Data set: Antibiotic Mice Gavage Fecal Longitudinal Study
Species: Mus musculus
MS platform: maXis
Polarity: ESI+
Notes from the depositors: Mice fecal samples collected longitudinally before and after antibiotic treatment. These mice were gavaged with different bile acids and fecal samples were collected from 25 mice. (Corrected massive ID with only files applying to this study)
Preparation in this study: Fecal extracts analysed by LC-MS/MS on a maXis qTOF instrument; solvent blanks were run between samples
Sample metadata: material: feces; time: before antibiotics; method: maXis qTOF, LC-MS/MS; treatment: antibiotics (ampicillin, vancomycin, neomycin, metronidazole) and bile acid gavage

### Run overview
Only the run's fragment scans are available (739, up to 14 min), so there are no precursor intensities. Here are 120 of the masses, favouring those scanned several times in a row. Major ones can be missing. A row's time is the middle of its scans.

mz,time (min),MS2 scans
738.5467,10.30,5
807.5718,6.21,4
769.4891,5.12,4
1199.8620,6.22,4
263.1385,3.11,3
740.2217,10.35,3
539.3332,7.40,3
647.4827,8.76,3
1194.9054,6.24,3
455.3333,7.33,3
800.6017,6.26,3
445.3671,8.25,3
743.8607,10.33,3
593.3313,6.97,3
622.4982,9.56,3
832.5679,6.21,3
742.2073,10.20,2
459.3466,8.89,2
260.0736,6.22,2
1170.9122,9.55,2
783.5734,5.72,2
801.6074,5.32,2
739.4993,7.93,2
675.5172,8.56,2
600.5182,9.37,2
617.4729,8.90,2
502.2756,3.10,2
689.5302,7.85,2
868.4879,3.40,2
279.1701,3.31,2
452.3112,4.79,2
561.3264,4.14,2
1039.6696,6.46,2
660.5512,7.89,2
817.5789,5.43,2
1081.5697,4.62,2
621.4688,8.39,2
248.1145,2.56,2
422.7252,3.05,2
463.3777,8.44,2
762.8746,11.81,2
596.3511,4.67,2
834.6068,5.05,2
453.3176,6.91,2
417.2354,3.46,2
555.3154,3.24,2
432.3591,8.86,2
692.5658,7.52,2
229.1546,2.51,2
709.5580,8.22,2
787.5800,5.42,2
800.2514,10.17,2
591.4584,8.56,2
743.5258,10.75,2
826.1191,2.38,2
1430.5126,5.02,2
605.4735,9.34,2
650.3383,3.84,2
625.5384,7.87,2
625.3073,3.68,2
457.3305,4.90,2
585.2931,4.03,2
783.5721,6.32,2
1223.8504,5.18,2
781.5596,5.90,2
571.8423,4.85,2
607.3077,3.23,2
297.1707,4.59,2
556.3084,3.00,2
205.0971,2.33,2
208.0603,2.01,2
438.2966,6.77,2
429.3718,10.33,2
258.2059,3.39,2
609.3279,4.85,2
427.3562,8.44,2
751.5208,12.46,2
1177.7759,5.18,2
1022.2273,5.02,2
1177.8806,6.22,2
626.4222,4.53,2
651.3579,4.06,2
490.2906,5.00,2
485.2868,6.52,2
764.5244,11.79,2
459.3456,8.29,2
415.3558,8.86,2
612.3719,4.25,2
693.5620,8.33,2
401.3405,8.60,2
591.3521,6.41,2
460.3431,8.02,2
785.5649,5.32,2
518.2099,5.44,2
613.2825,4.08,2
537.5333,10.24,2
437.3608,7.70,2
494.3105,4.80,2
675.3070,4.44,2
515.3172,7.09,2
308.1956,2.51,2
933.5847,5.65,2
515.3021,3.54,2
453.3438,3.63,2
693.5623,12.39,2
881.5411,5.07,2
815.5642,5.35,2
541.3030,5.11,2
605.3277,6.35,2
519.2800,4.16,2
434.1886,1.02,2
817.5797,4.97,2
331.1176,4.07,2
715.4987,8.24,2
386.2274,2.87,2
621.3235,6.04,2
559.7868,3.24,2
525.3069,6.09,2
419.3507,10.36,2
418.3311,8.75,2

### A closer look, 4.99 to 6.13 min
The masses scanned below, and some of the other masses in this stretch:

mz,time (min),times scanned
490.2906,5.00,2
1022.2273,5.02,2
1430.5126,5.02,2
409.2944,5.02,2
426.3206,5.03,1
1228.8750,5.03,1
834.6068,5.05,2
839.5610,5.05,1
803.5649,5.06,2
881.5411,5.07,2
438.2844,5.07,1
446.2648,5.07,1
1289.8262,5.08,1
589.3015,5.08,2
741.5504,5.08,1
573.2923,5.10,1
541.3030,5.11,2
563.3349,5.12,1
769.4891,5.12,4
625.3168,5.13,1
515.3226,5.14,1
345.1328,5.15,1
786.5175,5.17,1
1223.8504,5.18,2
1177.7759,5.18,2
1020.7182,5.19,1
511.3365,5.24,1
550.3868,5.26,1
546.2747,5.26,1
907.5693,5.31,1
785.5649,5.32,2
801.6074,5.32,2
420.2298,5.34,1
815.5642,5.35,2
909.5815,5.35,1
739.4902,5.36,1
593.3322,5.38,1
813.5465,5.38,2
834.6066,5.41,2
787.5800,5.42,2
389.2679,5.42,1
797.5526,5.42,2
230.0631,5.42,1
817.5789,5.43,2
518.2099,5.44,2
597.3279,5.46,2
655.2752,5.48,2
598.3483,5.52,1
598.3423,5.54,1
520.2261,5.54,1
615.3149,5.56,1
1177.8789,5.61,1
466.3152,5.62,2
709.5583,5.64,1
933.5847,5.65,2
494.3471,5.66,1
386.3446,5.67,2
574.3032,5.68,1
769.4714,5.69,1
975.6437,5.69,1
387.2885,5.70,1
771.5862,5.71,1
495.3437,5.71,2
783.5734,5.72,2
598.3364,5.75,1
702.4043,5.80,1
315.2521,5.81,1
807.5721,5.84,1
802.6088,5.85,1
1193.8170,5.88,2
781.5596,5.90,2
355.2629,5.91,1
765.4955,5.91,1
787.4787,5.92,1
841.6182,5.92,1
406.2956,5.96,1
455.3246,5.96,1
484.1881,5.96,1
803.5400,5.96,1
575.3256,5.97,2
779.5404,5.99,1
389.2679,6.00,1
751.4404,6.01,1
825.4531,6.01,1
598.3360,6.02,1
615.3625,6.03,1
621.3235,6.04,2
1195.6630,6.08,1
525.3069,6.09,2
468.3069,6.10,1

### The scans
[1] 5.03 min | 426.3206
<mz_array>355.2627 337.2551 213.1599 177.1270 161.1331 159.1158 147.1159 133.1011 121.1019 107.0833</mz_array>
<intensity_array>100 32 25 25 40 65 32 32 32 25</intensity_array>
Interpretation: Tentatively Muricholic acid, CC(CCC(=O)O)C1CCC2C3C(O)C(O)C4CC(O)CCC4(C)C3CCC12C (C24H40O5, [M+NH4]+). Likely class: Steroids and steroid derivatives.
Chance of each structure for C24H40O5 [M+NH4]+:
Muricholic acid, CC(CCC(=O)O)C1CCC2C3C(O)C(O)C4CC(O)CCC4(C)C3CCC12C 0.69
CC(CCC(=O)O)C1CCC2C3C(O)CC4CC(O)CCC4(C)C3C(O)CC12C 0.05
other 0.26
Annotated peaks:
121.1019 = C9H13+
133.1011 = C10H13+
147.1159 = C11H15+
159.1158 = C12H15+
161.1331 = C12H17+
177.1270 = C12H17O+
355.2627 = C24H35O2+

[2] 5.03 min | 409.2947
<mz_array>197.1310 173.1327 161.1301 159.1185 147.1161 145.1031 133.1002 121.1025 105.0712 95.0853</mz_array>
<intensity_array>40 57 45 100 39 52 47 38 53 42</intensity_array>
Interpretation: Appears at about the same time as scan 1, and together they fit one molecule, C24H40O5, as [M+NH4]+ there and [M+H]+ here. So this ion is probably C24H41O5+.

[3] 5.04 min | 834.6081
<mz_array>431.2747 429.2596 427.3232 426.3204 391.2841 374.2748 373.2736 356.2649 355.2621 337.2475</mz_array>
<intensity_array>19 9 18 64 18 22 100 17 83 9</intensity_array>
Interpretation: Elutes with scan 1, and the two masses fit one molecule, C24H40O5, as [M+NH4]+ there and [2M+NH4]+ here. The ion is then C48H84NO10+.
Annotated peaks:
355.2621 = C24H35O2+
373.2736 = C24H37O3+
391.2841 = C24H39O4+
426.3204 = C24H44NO5+
429.2596 = C33H33+
431.2747 = C33H35+

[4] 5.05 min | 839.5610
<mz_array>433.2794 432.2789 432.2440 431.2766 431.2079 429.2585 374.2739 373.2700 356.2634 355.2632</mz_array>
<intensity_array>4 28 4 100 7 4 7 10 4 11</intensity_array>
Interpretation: Appears at about the same time as scan 1, and together they fit one molecule, C24H40O5, as [M+NH4]+ there and [2M+Na]+ here. So this ion is probably C48H80NaO10+.
Annotated peaks:
355.2632 = C24H35O2+
373.2700 = C22H38NaO3+
431.2079 = C24H31O7+
431.2766 = C24H40NaO5+

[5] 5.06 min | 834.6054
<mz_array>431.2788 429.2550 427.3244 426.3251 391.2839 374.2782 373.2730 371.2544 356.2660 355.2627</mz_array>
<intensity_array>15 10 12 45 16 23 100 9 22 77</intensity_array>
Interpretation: Elutes with scan 1, and together they fit one molecule, C24H40O5, as [M+NH4]+ there and [2M+NH4]+ here. So this ion is probably C48H84NO10+.
Annotated peaks:
355.2627 = C24H35O2+
373.2730 = C24H37O3+
391.2839 = C24H39O4+
427.3244 = C31H41N+•
431.2788 = C26H39O5+

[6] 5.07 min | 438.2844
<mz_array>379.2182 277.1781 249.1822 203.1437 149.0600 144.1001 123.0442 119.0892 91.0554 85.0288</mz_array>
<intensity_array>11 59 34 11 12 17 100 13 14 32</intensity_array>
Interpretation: Best ion formula, uncertain: C24H40NO6+.
Annotated peaks:
85.0288 = C4H5O2+
123.0442 = C7H7O2+
149.0600 = C9H9O2+
203.1437 = C14H19O+

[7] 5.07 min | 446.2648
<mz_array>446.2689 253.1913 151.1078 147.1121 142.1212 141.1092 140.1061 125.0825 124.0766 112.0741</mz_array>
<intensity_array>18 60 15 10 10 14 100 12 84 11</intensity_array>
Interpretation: Small ions: 151.1078 C5H15N2O3+, 147.1121 C6H15N2O2+. No formula scored well. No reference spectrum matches.

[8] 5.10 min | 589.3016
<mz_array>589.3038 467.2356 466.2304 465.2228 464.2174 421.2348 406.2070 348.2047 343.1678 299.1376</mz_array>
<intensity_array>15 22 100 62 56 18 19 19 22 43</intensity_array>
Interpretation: Ion C33H41N4O6+, likely [M+H]+ of C33H40N4O6; structure open. Likely class: Tetrapyrroles and derivatives.
Annotated peaks:
299.1376 = C17H19N2O3+
348.2047 = C19H28N2O4+•
464.2174 = C26H30N3O5+ (C7H11NO lost)
589.3038 = precursor

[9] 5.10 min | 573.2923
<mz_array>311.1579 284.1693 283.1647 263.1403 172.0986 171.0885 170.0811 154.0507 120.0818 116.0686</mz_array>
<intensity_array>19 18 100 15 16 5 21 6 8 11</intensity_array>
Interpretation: Best ion formula, uncertain: C29H41N4O8+. A better scan would help confirm this.
Annotated peaks:
154.0507 = C7H8NO3+
170.0811 = C8H12NO3+
172.0986 = C11H12N2+•
263.1403 = C17H17N3+•
283.1647 = C14H23N2O4+

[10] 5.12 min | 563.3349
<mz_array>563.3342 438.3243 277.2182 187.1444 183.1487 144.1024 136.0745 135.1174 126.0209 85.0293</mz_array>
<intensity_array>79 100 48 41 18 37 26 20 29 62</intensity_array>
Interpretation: Best ion formula, uncertain: C27H51N2O8S+. A better scan would help confirm this.
Chance of each structure for C27H50N2O8S [M+H]+:
C[N+](C)(C)CC(CC(=O)[O-])OC(=O)CCCCCCCC=CCCCCCCCC(=O)NCCS(=O)(=O)O (in silico) 0.11
other 0.89
Annotated peaks:
85.0293 = C4H5O2+
135.1174 = C10H15+
144.1024 = C7H14NO2+
183.1487 = C10H19N2O+
187.1444 = C9H19N2O2+
277.2182 = C15H33O2S+
438.3243 = C22H48NO5S+ (C5H3NO3 lost)

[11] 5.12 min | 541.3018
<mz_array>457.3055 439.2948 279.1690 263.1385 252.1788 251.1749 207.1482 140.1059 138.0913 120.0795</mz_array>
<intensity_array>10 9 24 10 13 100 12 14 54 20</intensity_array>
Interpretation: Best ion formula, uncertain: C29H41N4O6+. A better scan would help confirm this.
Annotated peaks:
138.0913 = C8H12NO+
207.1482 = C12H19N2O+
251.1749 = C14H23N2O2+
263.1385 = C14H19N2O3+
279.1690 = C15H23N2O3+
439.2948 = C27H39N2O3+ (C2H2N2O3 lost)
457.3055 = C27H41N2O4+ (C2N2O2 lost)

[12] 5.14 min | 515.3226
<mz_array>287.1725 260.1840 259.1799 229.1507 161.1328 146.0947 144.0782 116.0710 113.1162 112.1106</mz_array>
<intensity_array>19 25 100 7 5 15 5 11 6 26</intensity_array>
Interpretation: Ion C28H43N4O5+, likely [M+H]+ of C28H42N4O5; structure open. Likely class: Carboxylic acids and derivatives.
Annotated peaks:
116.0710 = C5H10NO2+
161.1328 = C12H17+
259.1799 = C16H23N2O+

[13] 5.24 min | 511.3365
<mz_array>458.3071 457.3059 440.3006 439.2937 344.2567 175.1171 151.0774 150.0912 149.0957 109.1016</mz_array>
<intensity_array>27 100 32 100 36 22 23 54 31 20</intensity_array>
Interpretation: Best ion formula, uncertain: C27H47N2O7+.
Annotated peaks:
109.1016 = C8H13+
149.0957 = C10H13O+
150.0912 = C9H12NO+
344.2567 = C22H34NO2+ (C5H13NO5 lost)
439.2937 = C27H39N2O3+
440.3006 = C24H42NO6+ (C3H5NO lost)
457.3059 = C27H41N2O4+ (3 H2O lost)

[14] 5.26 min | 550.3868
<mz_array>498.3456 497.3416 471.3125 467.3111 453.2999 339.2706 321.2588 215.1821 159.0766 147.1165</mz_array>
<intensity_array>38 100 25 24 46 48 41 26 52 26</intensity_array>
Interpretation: Small ions: 159.0766 C6H11N2O3+, 147.1165 C11H15+. No formula scored well. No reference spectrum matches.

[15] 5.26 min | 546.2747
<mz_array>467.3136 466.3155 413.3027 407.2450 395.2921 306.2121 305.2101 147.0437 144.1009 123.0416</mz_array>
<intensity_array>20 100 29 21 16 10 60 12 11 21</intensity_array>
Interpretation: No formula scored well. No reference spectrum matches.

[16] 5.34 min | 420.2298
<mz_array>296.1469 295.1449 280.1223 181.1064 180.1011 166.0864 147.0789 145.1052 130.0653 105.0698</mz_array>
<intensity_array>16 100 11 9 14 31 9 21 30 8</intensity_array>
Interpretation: Small ions: 130.0653 C9H8N+, 105.0698 C8H9+. Often a marker: 130.0653 (indole methylene); isomers are possible. No formula scored well. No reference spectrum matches.

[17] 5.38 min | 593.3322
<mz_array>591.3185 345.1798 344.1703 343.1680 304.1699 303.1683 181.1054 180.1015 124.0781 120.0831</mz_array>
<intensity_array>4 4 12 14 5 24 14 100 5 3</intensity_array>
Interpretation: Tentatively Urobilinogen, CCC1=C(C)C(Cc2[nH]c(Cc3[nH]c(CC4NC(=O)C(C)=C4CC)c(C)c3CCC(=O)O)c(CCC(=O)O)c2C)NC1=O (C33H44N4O6, [M+H]+). Likely class: Tetrapyrroles and derivatives.
Chance of each structure for C33H44N4O6 [M+H]+:
Urobilinogen, CCC1=C(C)C(Cc2[nH]c(Cc3[nH]c(CC4NC(=O)C(C)=C4CC)c(C)c3CCC(=O)O)c(CCC(=O)O)c2C)NC1=O 0.61
CCC1=C(C)C(Cc2[nH]c(Cc3[nH]c(CC4NC(=O)C(CC)=C4C)c(C)c3CCC(=O)O)c(CCC(=O)O)c2C)NC1=O 0.06
other 0.33
Annotated peaks:
180.1015 = C10H14NO2+
343.1680 = C24H23O2+
344.1703 = C14H24N4O6+•

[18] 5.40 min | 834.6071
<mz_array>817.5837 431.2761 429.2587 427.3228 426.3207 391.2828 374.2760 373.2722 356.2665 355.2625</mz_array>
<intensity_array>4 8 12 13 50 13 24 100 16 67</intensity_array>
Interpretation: Ion formula C48H84NO10+; adduct and structure open. Likely class: Steroids and steroid derivatives.
Annotated peaks:
355.2625 = C24H35O2+
373.2722 = C24H37O3+
391.2828 = C24H39O4+
426.3207 = C24H44NO5+
429.2587 = C33H33+

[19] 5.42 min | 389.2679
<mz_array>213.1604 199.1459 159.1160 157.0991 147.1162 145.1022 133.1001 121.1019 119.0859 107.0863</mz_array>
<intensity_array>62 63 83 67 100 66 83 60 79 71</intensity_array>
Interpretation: Ion formula C24H37O4+; adduct and structure open. Likely class: Steroids and steroid derivatives. A better scan would help confirm this.
Annotated peaks:
107.0863 = C8H11+
119.0859 = C9H11+
121.1019 = C9H13+
133.1001 = C10H13+
147.1162 = C11H15+
159.1160 = C12H15+

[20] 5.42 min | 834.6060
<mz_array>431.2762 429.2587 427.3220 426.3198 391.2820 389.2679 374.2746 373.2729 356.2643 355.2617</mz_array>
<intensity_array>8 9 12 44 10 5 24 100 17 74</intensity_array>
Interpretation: Ion formula C48H84NO10+; adduct and structure open. Likely class: Steroids and steroid derivatives.
Annotated peaks:
355.2617 = C24H35O2+
373.2729 = C24H37O3+
389.2679 = C24H37O4+
391.2820 = C24H39O4+
426.3198 = C24H44NO5+
429.2587 = C33H33+

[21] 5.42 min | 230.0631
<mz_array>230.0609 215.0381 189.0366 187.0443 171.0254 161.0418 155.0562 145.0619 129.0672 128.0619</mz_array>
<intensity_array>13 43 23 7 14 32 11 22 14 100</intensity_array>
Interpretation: Ion formula C13H12NOS+; adduct and structure open.
Annotated peaks:
128.0619 = C10H8+•
161.0418 = C10H9S+ (C3H3NO lost)
171.0254 = C11H7S+ (C2H5NO lost)
189.0366 = C11H9OS+ (C2H3N lost)
230.0609 = precursor

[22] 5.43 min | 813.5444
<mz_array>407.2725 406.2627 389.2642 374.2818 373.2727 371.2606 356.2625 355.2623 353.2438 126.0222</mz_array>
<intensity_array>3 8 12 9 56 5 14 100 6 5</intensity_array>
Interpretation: Best ion formula, uncertain: C48H77O10+. A better scan would help confirm this.
Annotated peaks:
355.2623 = C24H35O2+
373.2727 = C24H37O3+

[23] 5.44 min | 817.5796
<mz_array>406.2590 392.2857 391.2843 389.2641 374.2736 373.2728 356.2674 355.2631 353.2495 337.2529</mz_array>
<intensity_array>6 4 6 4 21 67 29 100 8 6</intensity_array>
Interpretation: Ion formula C48H81O10+; adduct and structure open. Likely class: Steroids and steroid derivatives.
Annotated peaks:
337.2529 = C24H33O+
355.2631 = C24H35O2+
373.2728 = C24H37O3+
391.2843 = C24H39O4+

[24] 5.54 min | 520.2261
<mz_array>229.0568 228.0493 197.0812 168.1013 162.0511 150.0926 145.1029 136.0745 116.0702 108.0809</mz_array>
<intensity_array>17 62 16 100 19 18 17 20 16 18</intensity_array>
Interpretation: Small ions: 116.0702 C5H10NO2+, 108.0809 C7H10N+. No formula scored well. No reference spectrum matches.

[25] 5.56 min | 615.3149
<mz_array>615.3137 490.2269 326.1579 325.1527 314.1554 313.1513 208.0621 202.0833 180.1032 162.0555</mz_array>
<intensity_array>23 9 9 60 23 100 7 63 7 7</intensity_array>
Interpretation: Likely Urobilinogen, CCC1=C(C)C(Cc2[nH]c(Cc3[nH]c(CC4NC(=O)C(C)=C4CC)c(C)c3CCC(=O)O)c(CCC(=O)O)c2C)NC1=O (C33H44N4O6, [M+Na]+). Likely class: Tetrapyrroles and derivatives.
Chance of each structure for C33H44N4O6 [M+Na]+:
Urobilinogen, CCC1=C(C)C(Cc2[nH]c(Cc3[nH]c(CC4NC(=O)C(C)=C4CC)c(C)c3CCC(=O)O)c(CCC(=O)O)c2C)NC1=O 0.70
CCC1=C(C)C(Cc2[nH]c(Cc3[nH]c(CC4NC(=O)C(CC)=C4C)c(C)c3CCC(=O)O)c(CCC(=O)O)c2C)NC1=O 0.08
other 0.22
Annotated peaks:
162.0555 = C9H8NO2+
202.0833 = C10H13NNaO2+
615.3137 = precursor

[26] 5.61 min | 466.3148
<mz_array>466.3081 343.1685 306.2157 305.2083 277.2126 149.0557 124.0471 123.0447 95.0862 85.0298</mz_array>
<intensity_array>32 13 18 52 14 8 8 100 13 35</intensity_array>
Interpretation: Best ion formula, uncertain: C26H44NO6+.

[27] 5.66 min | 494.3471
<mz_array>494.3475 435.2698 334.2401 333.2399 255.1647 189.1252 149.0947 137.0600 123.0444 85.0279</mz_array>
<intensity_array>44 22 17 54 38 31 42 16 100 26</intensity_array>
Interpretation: Best ion formula, uncertain: C28H48NO6+. A better scan would help confirm this.

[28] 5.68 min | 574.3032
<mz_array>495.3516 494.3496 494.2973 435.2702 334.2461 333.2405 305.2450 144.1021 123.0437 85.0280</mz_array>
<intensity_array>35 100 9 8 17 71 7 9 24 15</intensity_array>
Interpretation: Ion C28H48NO9S+, likely [M+H]+ of C28H47NO9S; structure open.
Chance of each structure for C28H47NO9S [M+H]+:
C[N+](C)(C)CC(CC(=O)[O-])OC(=O)CCCCCCCCCCCCCCc1cc(O)cc(OS(=O)(=O)O)c1 (in silico) 0.21
other 0.79
Annotated peaks:
85.0280 = C4H5O2+
123.0437 = C7H7O2+
144.1021 = C7H14NO2+
333.2405 = C21H33O3+
494.3496 = C28H48NO6+ (SO3 lost)

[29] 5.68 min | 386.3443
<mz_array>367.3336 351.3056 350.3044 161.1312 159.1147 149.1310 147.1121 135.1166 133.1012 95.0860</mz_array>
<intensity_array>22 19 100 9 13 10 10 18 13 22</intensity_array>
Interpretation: Small ions: 147.1121 C6H15N2O2+, 135.1166 C10H15+, 133.1012 C10H13+, 95.0860 C7H11+. No formula scored well. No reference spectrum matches.

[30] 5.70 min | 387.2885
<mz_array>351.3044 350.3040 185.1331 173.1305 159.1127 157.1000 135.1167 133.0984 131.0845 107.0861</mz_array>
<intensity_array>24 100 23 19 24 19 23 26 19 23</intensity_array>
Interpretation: Ion formula C25H39O3+; adduct and structure open. Much of the strong signal is not assigned to this ion.

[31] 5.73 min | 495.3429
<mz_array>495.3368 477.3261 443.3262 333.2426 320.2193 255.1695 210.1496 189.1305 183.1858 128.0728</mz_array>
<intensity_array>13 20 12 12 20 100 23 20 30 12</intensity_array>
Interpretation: Best ion formula, uncertain: C27H47N2O6+.
Annotated peaks:
183.1858 = C11H23N2+
210.1496 = C12H20NO2+
255.1695 = C13H23N2O3+
333.2426 = C21H33O3+ (C6H14N2O3 lost)
495.3368 = precursor

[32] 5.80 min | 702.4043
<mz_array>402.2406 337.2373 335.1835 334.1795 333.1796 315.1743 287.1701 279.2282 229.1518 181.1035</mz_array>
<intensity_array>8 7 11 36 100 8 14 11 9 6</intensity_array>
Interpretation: No formula scored well. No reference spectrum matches.

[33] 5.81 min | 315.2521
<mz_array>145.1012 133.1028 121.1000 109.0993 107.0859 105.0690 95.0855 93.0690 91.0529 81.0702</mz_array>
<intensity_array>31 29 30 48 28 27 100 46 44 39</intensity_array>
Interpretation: Ion C18H35O4+, likely [M+H]+ of C18H34O4; structure open.
Annotated peaks:
81.0702 = C6H9+
93.0690 = C7H9+
95.0855 = C7H11+
105.0690 = C8H9+
107.0859 = C8H11+
145.1012 = C11H13+

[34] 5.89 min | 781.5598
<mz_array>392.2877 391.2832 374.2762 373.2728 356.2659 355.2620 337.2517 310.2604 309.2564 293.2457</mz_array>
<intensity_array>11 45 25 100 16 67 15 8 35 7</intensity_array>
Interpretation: Ion formula C48H77O8+; adduct and structure open. Likely class: Steroids and steroid derivatives.
Annotated peaks:
309.2564 = C23H33+
337.2517 = C24H33O+
355.2620 = C24H35O2+
373.2728 = C24H37O3+
391.2832 = C24H39O4+

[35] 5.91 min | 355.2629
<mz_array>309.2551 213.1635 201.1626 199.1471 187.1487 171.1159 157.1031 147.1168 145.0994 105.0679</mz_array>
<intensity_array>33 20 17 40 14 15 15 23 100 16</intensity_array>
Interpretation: Best ion formula, uncertain: C24H35O2+. Possibly formed in the source.

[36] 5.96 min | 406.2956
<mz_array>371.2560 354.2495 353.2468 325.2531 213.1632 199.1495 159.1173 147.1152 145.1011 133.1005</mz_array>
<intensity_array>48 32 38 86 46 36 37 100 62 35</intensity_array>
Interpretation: Ion formula C24H40NO4+; adduct and structure open. A better scan would help confirm this.

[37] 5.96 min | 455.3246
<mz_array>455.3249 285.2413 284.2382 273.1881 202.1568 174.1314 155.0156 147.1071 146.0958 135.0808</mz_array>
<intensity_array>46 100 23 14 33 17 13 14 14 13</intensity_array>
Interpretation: Small ions: 146.0958 C10H12N+, 135.0808 C9H11O+. Formula candidates: C28H43N2O3+, score 0.13. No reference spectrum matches.

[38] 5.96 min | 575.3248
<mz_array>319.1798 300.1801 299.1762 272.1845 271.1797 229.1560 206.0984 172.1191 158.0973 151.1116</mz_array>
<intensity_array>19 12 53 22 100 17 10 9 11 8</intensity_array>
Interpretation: Small ions: 172.1191 C6H14N5O+, 151.1116 C10H15O+. No formula scored well. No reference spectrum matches.

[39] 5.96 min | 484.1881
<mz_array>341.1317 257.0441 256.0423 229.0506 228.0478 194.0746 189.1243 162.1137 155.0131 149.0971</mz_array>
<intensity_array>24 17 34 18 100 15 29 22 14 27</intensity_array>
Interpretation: No formula scored well. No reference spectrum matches.

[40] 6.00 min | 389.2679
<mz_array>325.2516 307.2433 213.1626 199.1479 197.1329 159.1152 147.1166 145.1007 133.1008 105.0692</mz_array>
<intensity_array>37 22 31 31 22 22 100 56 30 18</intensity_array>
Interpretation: Ion formula C24H37O4+; adduct and structure open. Likely class: Steroids and steroid derivatives.
Annotated peaks:
105.0692 = C8H9+
133.1008 = C10H13+
145.1007 = C11H13+
147.1166 = C11H15+
197.1329 = C15H17+ (C9H20O4 lost)
199.1479 = C15H19+ (C9H18O4 lost)
213.1626 = C16H21+ (C8H16O4 lost)
307.2433 = C23H31+
325.2516 = C23H33O+ (CH2O2 + H2O lost)

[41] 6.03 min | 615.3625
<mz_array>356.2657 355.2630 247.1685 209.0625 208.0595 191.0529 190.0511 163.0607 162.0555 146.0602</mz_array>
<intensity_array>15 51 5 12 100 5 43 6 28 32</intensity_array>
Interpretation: Best ion formula, uncertain: C34H51N2O8+. Likely class: Steroids and steroid derivatives.
Annotated peaks:
146.0602 = C9H8NO+
162.0555 = C9H8NO2+
208.0595 = C10H10NO4+
247.1685 = C16H23O2+
355.2630 = C24H35O2+

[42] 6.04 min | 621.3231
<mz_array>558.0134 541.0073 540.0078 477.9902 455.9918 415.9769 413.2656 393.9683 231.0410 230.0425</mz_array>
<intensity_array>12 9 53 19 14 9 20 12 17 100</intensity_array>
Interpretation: Best ion formula, uncertain: C31H50NaO11+.
Annotated peaks:
230.0425 = C9H10O7+•
413.2656 = C24H38NaO4+

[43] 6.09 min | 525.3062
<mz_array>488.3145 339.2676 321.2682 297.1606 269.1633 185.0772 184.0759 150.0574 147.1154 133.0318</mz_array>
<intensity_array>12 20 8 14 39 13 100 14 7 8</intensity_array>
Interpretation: No formula scored well. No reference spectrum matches.

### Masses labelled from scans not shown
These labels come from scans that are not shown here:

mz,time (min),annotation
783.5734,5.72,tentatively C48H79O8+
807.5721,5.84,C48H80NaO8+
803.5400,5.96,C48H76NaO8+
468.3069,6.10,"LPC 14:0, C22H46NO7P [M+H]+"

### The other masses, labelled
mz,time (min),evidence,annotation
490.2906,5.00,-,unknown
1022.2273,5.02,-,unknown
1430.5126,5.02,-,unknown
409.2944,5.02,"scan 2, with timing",probably [M+H]+ of the molecule that gives 426.3206 (tentatively Muricholic acid)
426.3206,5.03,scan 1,"tentatively Muricholic acid, C24H40O5 [M+NH4]+"
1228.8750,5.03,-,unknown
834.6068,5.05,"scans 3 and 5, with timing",probably [2M+NH4]+ of the molecule that gives 426.3206 (tentatively Muricholic acid)
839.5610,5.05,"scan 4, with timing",probably [2M+Na]+ of the molecule that gives 426.3206 (tentatively Muricholic acid)
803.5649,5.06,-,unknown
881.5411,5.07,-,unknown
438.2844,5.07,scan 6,tentatively C24H40NO6+
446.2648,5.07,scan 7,unknown
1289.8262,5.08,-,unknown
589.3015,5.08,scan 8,probably C33H40N4O6 [M+H]+
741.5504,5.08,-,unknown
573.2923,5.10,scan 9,tentatively C29H41N4O8+
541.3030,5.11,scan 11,tentatively C29H41N4O6+
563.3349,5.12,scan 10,tentatively C27H51N2O8S+
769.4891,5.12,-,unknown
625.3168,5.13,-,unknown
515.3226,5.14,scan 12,probably C28H42N4O5 [M+H]+
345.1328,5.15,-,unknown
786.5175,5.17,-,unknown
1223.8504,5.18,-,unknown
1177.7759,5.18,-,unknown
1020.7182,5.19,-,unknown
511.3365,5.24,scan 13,tentatively C27H47N2O7+
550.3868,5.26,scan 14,unknown
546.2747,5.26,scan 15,unknown
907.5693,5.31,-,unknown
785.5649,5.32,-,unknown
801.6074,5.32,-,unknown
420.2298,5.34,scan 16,unknown
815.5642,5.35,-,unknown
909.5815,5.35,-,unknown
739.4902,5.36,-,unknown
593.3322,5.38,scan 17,"tentatively Urobilinogen, C33H44N4O6 [M+H]+"
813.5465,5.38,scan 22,tentatively C48H77O10+
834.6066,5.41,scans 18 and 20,C48H84NO10+
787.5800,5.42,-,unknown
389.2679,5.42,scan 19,probably C24H37O4+
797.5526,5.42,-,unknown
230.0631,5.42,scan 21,C13H12NOS+
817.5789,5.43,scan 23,C48H81O10+
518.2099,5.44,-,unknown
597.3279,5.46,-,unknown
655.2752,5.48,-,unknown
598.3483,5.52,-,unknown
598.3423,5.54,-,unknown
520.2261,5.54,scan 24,unknown
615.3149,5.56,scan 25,"likely Urobilinogen, C33H44N4O6 [M+Na]+"
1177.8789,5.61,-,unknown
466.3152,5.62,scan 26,tentatively C26H44NO6+
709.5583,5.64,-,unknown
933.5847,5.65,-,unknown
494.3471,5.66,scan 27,tentatively C28H48NO6+
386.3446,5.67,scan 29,unknown
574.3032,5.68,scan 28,probably C28H47NO9S [M+H]+
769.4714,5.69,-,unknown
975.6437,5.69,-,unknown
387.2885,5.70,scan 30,probably C25H39O3+ (the spectrum may be mixed)
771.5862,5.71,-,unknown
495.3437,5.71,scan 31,tentatively C27H47N2O6+
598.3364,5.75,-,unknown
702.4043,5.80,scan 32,unknown
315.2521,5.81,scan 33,probably C18H34O4 [M+H]+
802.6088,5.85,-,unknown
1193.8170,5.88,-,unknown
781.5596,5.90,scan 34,C48H77O8+
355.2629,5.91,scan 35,tentatively C24H35O2+
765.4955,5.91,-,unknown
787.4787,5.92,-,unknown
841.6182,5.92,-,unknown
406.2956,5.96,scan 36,probably C24H40NO4+
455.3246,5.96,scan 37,unknown
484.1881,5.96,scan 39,unknown
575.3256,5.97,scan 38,unknown
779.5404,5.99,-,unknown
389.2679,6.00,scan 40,C24H37O4+
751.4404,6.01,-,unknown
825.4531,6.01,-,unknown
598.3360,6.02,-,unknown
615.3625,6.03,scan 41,tentatively C34H51N2O8+
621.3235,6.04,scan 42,tentatively C31H50NaO11+
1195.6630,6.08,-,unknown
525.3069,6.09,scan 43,unknown

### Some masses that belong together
- At 5.03 min, 4 masses probably come from one molecule, tentatively Muricholic acid (C24H40O5): 426.3206 [M+NH4]+, 409.2944 [M+H]+, 839.5610 [2M+Na]+ and 834.6068 [2M+NH4]+.